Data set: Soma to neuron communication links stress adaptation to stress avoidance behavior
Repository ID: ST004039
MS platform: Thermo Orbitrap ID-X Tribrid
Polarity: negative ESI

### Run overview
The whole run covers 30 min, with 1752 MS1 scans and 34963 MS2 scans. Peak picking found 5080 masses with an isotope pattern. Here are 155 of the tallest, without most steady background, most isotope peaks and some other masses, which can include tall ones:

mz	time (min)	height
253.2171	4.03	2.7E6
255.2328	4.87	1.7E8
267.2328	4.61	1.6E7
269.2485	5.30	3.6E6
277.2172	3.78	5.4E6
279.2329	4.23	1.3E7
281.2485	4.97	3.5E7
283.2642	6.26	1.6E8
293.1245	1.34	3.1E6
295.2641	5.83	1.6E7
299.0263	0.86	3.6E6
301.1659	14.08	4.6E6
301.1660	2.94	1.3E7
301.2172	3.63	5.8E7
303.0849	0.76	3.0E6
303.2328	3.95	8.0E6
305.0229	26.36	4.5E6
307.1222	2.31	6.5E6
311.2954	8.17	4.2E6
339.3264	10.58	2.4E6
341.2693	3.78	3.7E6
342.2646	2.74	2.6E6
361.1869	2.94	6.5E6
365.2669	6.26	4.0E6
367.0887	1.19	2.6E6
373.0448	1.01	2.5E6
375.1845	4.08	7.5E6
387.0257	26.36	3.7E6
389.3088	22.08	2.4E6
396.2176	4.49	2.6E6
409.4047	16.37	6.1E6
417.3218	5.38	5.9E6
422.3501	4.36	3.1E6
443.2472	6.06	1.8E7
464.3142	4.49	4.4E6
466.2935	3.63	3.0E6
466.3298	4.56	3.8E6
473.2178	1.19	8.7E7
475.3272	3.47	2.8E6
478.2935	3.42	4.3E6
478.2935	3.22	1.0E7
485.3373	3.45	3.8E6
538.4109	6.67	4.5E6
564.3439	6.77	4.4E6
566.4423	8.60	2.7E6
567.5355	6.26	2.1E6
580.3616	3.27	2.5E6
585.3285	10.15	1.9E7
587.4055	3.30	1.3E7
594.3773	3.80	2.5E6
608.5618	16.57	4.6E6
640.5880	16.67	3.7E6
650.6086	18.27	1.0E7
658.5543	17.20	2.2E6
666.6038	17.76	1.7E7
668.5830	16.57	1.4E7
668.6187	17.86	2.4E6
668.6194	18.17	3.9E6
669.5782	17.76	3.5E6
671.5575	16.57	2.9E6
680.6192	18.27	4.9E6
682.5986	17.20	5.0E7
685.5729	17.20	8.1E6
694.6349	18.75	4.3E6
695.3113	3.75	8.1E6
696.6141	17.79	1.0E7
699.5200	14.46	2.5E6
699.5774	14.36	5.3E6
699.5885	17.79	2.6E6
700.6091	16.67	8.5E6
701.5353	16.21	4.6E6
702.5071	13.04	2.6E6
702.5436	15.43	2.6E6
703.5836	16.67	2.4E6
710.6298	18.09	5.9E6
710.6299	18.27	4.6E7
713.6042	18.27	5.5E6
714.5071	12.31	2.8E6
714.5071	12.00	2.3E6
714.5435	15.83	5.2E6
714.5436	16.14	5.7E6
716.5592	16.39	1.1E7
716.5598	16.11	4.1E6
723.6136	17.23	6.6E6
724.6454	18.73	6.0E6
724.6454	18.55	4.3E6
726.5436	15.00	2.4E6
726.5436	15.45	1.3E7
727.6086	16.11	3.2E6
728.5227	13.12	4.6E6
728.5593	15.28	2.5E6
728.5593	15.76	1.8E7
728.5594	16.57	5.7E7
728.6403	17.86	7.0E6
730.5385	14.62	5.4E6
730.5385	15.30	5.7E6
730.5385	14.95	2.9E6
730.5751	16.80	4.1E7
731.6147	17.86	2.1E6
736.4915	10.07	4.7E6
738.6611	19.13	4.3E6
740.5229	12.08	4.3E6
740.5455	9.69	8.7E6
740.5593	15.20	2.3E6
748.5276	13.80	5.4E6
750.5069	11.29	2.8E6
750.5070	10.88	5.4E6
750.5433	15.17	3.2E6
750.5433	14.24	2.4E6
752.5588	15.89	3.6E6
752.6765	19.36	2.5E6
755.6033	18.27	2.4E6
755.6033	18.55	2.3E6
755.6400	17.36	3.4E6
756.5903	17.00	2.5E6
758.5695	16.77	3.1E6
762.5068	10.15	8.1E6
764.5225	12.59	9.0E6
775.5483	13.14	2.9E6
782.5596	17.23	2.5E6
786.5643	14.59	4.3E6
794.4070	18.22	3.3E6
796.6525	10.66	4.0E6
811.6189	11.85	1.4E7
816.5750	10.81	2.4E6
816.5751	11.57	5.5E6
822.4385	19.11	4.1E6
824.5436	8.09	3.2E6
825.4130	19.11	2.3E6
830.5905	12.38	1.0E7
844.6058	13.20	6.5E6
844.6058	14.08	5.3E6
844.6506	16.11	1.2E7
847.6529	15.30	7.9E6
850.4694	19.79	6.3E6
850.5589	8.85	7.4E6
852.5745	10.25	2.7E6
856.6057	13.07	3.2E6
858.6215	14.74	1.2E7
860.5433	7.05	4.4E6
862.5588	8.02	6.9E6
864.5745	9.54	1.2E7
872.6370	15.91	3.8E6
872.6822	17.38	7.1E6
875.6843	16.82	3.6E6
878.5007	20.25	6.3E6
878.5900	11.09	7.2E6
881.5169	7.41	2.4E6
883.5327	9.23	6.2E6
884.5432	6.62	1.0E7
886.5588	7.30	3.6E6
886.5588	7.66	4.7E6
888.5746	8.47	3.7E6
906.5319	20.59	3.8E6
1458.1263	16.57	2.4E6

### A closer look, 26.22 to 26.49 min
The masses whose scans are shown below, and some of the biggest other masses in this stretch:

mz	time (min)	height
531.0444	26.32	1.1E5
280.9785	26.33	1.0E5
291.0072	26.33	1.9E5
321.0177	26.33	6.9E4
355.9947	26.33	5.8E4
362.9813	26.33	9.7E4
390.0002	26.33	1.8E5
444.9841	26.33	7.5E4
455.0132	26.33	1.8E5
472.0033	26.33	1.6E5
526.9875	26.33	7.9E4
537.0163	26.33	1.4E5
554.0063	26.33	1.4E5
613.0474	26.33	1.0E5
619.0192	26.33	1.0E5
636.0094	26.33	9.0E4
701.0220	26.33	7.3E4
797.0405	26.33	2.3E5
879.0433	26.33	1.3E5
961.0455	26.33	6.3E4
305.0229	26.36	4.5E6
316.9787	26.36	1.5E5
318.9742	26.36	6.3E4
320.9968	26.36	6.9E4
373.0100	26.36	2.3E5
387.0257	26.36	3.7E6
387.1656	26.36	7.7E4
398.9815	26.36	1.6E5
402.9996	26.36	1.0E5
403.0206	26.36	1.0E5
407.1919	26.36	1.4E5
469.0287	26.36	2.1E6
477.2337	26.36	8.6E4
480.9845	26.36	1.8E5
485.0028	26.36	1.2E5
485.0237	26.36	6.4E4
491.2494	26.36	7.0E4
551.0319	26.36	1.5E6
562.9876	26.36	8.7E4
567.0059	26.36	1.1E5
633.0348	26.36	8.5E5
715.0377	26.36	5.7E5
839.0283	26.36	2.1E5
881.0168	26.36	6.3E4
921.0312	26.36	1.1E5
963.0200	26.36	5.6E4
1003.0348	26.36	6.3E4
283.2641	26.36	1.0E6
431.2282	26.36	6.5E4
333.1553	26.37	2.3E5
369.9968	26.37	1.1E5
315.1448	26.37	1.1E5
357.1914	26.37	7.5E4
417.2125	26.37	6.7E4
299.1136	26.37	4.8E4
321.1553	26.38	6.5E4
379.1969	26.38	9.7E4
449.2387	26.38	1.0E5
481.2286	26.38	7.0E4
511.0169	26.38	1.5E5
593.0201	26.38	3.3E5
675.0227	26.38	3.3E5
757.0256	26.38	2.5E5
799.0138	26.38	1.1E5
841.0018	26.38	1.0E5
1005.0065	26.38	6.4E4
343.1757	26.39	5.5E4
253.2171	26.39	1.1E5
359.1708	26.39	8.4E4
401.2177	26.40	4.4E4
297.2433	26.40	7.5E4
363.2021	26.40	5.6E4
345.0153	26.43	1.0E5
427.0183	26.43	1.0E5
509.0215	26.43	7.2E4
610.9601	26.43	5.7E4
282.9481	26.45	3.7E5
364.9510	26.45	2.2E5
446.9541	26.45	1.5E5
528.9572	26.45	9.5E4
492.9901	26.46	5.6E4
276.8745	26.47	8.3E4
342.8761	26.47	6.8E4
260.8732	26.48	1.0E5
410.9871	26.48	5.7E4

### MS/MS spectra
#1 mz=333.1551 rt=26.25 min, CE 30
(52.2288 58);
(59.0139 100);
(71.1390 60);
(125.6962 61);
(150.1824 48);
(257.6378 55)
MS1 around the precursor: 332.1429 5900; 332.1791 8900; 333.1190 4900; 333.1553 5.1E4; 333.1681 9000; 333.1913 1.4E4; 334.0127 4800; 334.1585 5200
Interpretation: Best ion formula, uncertain: C15H25O8-. A better scan would help confirm this. Some main peaks are unassigned, so the spectrum may be mixed.

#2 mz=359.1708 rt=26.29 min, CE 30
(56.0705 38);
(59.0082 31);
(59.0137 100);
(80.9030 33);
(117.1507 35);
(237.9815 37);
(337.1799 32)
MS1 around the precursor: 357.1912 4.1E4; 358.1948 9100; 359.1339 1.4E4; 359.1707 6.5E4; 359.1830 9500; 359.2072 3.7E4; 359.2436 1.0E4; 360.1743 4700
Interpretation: Best ion formula, uncertain: C17H27O8-. A better scan would help confirm this. Some main peaks are unassigned, so the spectrum may be mixed. The spectrum may be mixed.

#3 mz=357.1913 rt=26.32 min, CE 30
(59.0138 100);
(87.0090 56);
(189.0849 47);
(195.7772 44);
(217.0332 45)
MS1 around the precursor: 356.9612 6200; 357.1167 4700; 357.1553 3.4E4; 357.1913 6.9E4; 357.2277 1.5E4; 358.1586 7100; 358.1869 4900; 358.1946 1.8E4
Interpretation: Best ion formula, uncertain: C18H29O7-.
Peak assignments: 87.0090: C3H3O3- | 59.0138: C2H3O2-

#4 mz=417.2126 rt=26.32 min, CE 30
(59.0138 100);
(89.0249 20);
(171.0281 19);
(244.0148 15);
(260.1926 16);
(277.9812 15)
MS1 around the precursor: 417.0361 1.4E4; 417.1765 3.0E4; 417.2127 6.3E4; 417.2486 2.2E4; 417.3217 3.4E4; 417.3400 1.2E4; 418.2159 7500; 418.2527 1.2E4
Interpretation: Best ion formula, uncertain: C20H33O9-. The spectrum may be mixed.
Peak assignments: 89.0249: C3H5O3- | 59.0138: C2H3O2-

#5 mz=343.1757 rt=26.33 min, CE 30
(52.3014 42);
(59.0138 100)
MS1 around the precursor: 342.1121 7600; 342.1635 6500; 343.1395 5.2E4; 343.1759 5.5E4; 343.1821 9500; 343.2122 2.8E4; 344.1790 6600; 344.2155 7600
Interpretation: The ion is C17H27O7-. A better scan would help confirm this. The spectrum may be mixed.
Peak assignments: 59.0138: C2H3O2-

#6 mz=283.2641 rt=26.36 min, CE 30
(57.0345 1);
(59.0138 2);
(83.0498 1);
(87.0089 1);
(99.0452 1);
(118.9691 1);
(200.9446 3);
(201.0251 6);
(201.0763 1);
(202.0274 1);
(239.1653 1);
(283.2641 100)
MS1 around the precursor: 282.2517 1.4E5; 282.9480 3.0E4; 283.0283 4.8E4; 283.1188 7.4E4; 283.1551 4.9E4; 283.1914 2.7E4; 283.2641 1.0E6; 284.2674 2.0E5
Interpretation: Likely formula C18H36O2 ([M-H]-, ion C18H35O2-).

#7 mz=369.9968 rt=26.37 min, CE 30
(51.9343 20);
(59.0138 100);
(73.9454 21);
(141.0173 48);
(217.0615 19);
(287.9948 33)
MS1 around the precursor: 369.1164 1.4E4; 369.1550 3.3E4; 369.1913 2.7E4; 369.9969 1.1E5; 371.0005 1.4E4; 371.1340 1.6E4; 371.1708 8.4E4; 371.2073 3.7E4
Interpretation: Tentatively Batabulin, COc1ccc(NS(=O)(=O)c2c(F)c(F)c(F)c(F)c2F)cc1F (C13H7F6NO3S, [M-H]-). A better scan would help confirm this.
Peak assignments: 287.9948: C11H5F3NO3S- (loss of C2HF3) | 59.0138: C2H3O2-
Candidates for C13H7F6NO3S [M-H]-, with the chance of each: Batabulin, COc1ccc(NS(=O)(=O)c2c(F)c(F)c(F)c(F)c2F)cc1F 0.60 | not listed 0.40

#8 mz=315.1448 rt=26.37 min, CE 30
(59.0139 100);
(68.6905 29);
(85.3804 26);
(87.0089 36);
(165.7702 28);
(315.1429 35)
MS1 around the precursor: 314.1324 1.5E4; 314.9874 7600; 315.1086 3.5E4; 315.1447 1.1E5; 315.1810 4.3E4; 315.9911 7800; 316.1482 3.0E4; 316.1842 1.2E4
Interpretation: Best ion formula, uncertain: C15H23O7-.
Peak assignments: 315.1429: C15H23O7- (precursor) | 87.0089: C3H3O3- | 59.0139: C2H3O2-

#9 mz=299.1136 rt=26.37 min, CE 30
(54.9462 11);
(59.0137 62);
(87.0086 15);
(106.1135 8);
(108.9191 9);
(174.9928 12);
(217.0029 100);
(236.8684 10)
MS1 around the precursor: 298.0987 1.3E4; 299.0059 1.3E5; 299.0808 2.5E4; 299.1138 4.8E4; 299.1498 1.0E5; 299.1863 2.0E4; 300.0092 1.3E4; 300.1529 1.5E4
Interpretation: Best ion formula, uncertain: C14H19O7-. This ion alone may not settle the call. Some main peaks are unassigned, so the spectrum may be mixed. The spectrum may be mixed.

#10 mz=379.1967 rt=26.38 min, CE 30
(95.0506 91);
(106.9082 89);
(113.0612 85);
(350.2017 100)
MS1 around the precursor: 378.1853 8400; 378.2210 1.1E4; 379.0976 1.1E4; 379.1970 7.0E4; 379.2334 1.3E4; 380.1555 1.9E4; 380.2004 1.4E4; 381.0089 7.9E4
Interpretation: Best ion formula, uncertain: C17H31O9-. Some main peaks are unassigned, so the spectrum may be mixed.

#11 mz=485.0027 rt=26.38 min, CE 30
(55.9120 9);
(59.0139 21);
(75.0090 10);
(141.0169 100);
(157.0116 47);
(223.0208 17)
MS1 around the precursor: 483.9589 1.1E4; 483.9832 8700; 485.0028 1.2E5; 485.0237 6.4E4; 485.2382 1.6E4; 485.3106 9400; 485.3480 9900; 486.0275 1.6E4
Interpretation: Reads as salt cluster ion (C10H18O14PNa4-).

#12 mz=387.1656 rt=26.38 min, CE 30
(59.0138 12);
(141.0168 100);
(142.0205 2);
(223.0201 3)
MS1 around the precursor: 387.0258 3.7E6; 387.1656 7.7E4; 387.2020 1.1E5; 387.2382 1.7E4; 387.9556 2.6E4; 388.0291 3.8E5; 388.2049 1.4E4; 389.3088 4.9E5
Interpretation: The ion is C18H27O9-. This ion alone may not settle the call. Some main peaks are unassigned, so the spectrum may be mixed. The spectrum may be mixed.

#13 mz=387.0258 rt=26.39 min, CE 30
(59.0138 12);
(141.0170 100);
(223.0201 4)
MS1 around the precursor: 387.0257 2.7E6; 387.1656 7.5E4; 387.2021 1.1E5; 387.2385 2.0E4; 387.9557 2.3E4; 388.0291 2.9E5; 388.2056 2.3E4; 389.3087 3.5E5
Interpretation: Reads as salt cluster ion (C10H15O10Na4-).

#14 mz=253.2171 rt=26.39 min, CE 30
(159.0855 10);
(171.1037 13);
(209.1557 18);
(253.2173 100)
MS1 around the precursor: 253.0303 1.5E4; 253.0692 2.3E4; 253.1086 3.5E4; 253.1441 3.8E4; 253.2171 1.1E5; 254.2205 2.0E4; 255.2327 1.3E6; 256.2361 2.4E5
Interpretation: Likely formula C16H30O2 ([M-H]-, ion C16H29O2-). The spectrum may be mixed.

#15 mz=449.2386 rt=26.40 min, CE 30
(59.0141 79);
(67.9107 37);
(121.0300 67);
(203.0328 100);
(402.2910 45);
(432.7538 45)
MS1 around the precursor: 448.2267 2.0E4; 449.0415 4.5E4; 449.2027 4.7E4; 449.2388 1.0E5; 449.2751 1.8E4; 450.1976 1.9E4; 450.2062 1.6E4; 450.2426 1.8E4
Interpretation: Best ion formula, uncertain: C21H37O10-. This ion alone may not settle the call. Some main peaks are unassigned, so the spectrum may be mixed. The spectrum may be mixed.

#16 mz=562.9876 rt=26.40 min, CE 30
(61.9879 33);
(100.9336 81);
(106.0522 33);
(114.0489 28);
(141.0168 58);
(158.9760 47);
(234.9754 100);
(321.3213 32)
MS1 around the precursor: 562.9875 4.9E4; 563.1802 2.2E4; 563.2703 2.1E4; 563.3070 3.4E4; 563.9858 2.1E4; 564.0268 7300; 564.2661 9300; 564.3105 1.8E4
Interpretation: Reads as inorganic or metal-containing ion. The spectrum may be mixed.

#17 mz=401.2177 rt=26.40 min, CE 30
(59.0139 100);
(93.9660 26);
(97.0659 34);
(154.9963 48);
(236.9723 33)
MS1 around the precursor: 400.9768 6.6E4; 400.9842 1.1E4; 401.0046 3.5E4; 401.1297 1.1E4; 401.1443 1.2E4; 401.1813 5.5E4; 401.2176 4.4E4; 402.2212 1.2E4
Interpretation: Best ion formula, uncertain: C20H33O8-. The spectrum may be mixed.
Peak assignments: 97.0659: C6H9O- | 59.0139: C2H3O2-

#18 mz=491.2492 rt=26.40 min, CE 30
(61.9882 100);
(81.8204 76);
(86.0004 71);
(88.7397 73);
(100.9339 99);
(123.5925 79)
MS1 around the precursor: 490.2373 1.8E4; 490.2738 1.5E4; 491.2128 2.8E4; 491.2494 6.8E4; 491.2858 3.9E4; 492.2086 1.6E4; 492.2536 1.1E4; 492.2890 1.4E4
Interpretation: Best ion formula, uncertain: C23H39O11-. This ion alone may not settle the call. Some main peaks are unassigned, so the spectrum may be mixed. The spectrum may be mixed.

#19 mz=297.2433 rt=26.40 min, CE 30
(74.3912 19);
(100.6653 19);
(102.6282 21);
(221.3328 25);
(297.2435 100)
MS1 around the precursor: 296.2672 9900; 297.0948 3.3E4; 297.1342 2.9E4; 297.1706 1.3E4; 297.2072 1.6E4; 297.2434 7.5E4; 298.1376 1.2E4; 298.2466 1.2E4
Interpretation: Best ion formula, uncertain: C18H33O3-. A better scan would help confirm this. The spectrum may be mixed.

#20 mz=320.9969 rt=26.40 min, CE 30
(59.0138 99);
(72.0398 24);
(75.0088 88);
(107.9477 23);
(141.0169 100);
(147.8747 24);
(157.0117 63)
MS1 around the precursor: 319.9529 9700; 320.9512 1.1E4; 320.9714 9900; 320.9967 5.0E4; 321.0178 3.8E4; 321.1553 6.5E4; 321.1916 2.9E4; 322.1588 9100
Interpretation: Reads as salt cluster ion (C8H12O8Na2K-). The spectrum may be mixed.

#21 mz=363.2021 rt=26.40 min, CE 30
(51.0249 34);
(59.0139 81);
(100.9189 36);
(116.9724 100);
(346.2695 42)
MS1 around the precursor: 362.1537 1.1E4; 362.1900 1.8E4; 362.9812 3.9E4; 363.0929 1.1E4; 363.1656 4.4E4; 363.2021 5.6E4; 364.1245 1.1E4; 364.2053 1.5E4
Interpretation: The ion is C17H31O8-. This ion alone may not settle the call. Some main peaks are unassigned, so the spectrum may be mixed. The spectrum may be mixed.

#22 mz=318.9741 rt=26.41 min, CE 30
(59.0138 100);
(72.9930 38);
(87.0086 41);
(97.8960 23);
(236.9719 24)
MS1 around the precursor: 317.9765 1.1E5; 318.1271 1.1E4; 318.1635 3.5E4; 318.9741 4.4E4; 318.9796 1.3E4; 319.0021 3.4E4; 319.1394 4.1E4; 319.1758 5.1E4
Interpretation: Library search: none. No confident formula. The spectrum may be mixed.

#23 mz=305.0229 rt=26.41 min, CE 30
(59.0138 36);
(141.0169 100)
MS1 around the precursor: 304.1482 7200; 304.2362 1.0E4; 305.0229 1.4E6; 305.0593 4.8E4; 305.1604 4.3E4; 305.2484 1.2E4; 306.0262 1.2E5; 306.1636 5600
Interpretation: Reads as salt cluster ion (C8H12O8Na3-).

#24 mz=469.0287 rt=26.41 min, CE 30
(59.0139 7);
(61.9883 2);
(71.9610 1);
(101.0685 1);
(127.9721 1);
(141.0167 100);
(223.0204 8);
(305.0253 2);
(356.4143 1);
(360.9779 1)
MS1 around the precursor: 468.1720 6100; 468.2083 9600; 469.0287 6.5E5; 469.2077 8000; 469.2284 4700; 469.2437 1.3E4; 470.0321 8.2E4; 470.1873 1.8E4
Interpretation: Reads as salt cluster ion (C12H18O12Na5-).

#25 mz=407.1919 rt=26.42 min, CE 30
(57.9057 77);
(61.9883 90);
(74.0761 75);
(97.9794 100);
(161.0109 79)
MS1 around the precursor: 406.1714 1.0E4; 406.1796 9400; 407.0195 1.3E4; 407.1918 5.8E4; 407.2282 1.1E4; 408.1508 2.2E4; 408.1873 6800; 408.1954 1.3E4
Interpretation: Best ion formula, uncertain: C18H31O10-. A better scan would help confirm this. Some main peaks are unassigned, so the spectrum may be mixed.

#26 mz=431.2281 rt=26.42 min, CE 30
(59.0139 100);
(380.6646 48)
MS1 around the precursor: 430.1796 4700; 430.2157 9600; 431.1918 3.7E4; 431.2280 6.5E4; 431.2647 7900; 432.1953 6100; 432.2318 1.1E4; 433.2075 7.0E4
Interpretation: Best ion formula, uncertain: C21H35O9-. This ion alone may not settle the call.
Peak assignments: 59.0139: C2H3O2-

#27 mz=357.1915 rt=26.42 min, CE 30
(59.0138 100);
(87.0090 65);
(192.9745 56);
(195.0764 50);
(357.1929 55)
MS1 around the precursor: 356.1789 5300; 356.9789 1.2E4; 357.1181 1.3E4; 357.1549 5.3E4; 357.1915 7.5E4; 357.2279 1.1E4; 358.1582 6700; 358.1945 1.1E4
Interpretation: Best ion formula, uncertain: C18H29O7-. The spectrum may be mixed.
Peak assignments: 357.1929: C18H29O7- (precursor) | 87.0090: C3H3O3- | 59.0138: C2H3O2-

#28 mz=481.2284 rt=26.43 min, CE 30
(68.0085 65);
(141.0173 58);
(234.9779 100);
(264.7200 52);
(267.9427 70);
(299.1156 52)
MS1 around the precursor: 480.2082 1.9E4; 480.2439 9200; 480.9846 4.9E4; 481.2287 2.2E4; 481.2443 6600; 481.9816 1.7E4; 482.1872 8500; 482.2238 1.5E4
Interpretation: Best ion formula, uncertain: C21H37O12-. This ion alone may not settle the call. Some main peaks are unassigned, so the spectrum may be mixed. The spectrum may be mixed.

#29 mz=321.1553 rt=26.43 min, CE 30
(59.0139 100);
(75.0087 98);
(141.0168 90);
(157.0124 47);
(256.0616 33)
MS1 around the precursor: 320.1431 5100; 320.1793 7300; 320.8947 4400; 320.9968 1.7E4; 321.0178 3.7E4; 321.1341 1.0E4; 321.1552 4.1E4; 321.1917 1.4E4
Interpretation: Best ion formula, uncertain: C14H25O8-. A better scan would help confirm this. The spectrum may be mixed.
Peak assignments: 75.0087: C2H3O3- | 59.0139: C2H3O2-

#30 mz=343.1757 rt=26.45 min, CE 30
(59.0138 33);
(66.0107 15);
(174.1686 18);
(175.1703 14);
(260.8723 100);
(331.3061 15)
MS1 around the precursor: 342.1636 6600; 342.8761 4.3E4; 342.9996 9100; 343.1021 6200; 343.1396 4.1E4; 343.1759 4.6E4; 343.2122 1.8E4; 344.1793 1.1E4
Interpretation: The ion is C17H27O7-. A better scan would help confirm this. Some main peaks are unassigned, so the spectrum may be mixed. The spectrum may be mixed.

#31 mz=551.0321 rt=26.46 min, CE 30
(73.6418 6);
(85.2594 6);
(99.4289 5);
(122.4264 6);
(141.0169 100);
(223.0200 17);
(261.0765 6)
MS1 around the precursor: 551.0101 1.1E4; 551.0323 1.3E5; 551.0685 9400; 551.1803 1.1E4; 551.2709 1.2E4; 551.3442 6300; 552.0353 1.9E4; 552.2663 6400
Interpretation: Reads as salt cluster ion (C14H21O14Na6-). A better scan would help confirm this.

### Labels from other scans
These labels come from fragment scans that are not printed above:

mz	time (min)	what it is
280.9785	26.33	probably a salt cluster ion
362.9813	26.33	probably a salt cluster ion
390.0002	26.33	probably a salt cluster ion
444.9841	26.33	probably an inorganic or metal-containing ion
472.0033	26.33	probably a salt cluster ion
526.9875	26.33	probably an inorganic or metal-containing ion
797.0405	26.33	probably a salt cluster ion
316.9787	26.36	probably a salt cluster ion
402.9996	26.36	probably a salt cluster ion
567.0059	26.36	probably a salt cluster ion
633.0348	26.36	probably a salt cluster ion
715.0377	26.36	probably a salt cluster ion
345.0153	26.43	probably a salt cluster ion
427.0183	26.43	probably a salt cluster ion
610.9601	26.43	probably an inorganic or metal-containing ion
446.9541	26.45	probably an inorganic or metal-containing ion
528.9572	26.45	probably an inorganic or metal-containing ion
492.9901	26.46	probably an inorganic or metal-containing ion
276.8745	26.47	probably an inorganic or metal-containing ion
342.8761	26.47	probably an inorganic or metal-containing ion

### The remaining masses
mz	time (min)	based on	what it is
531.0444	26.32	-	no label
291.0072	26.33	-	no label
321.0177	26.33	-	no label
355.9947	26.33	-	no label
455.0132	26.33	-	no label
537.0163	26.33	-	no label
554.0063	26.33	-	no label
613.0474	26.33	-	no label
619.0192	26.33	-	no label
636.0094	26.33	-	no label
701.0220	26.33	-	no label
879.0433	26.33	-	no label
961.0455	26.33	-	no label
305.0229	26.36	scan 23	probably a salt cluster ion
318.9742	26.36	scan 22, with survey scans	probably an isotope peak of 316.9787
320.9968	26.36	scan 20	probably a salt cluster ion
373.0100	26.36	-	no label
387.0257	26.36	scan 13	probably a salt cluster ion
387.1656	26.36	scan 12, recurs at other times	probably C18H27O9- (the spectrum may be mixed) (perhaps background, or a peak's tail)
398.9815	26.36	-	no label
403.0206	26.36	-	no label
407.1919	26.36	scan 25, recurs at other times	tentatively C18H31O10- (the spectrum may be mixed) (perhaps background, or a peak's tail)
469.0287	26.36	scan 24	probably a salt cluster ion
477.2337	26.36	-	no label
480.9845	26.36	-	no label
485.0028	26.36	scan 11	probably a salt cluster ion
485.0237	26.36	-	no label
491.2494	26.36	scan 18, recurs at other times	tentatively C23H39O11- (the spectrum may be mixed) (perhaps background, or a peak's tail)
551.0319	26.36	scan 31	probably a salt cluster ion
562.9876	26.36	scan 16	probably an inorganic or metal-containing ion
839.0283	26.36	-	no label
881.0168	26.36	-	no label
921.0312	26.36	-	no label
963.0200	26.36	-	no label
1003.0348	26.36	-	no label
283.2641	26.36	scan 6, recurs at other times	probably C18H36O2 [M-H]- (perhaps background, or a peak's tail)
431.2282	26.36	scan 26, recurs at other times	tentatively C21H35O9- (perhaps background, or a peak's tail)
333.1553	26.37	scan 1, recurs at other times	tentatively C15H25O8- (the spectrum may be mixed) (perhaps background, or a peak's tail)
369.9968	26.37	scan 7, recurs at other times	tentatively Batabulin, C13H7F6NO3S [M-H]- (perhaps background, or a peak's tail)
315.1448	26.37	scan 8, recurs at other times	tentatively C15H23O7- (perhaps background, or a peak's tail)
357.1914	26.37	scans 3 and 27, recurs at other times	tentatively C18H29O7- (perhaps background, or a peak's tail)
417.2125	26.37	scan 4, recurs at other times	tentatively C20H33O9- (the spectrum may be mixed) (perhaps background, or a peak's tail)
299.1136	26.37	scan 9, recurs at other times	tentatively C14H19O7- (the spectrum may be mixed) (perhaps background, or a peak's tail)
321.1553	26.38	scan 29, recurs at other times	tentatively C14H25O8- (the spectrum may be mixed) (perhaps background, or a peak's tail)
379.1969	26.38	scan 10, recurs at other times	tentatively C17H31O9- (the spectrum may be mixed) (perhaps background, or a peak's tail)
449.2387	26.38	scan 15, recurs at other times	tentatively C21H37O10- (the spectrum may be mixed) (perhaps background, or a peak's tail)
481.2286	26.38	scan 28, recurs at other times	tentatively C21H37O12- (the spectrum may be mixed) (perhaps background, or a peak's tail)
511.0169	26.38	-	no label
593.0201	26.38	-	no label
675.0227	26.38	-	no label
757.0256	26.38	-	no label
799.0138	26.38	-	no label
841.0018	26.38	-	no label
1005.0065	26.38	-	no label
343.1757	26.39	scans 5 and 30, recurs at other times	probably C17H27O7- (the spectrum may be mixed) (perhaps background, or a peak's tail)
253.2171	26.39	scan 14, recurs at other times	probably C16H30O2 [M-H]- (the spectrum may be mixed) (perhaps background, or a peak's tail)
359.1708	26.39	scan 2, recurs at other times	tentatively C17H27O8- (the spectrum may be mixed) (perhaps background, or a peak's tail)
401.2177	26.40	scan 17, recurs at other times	tentatively C20H33O8- (the spectrum may be mixed) (perhaps background, or a peak's tail)
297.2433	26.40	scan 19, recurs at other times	tentatively C18H33O3- (the spectrum may be mixed) (perhaps background, or a peak's tail)
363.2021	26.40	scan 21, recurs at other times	probably C17H31O8- (the spectrum may be mixed) (perhaps background, or a peak's tail)
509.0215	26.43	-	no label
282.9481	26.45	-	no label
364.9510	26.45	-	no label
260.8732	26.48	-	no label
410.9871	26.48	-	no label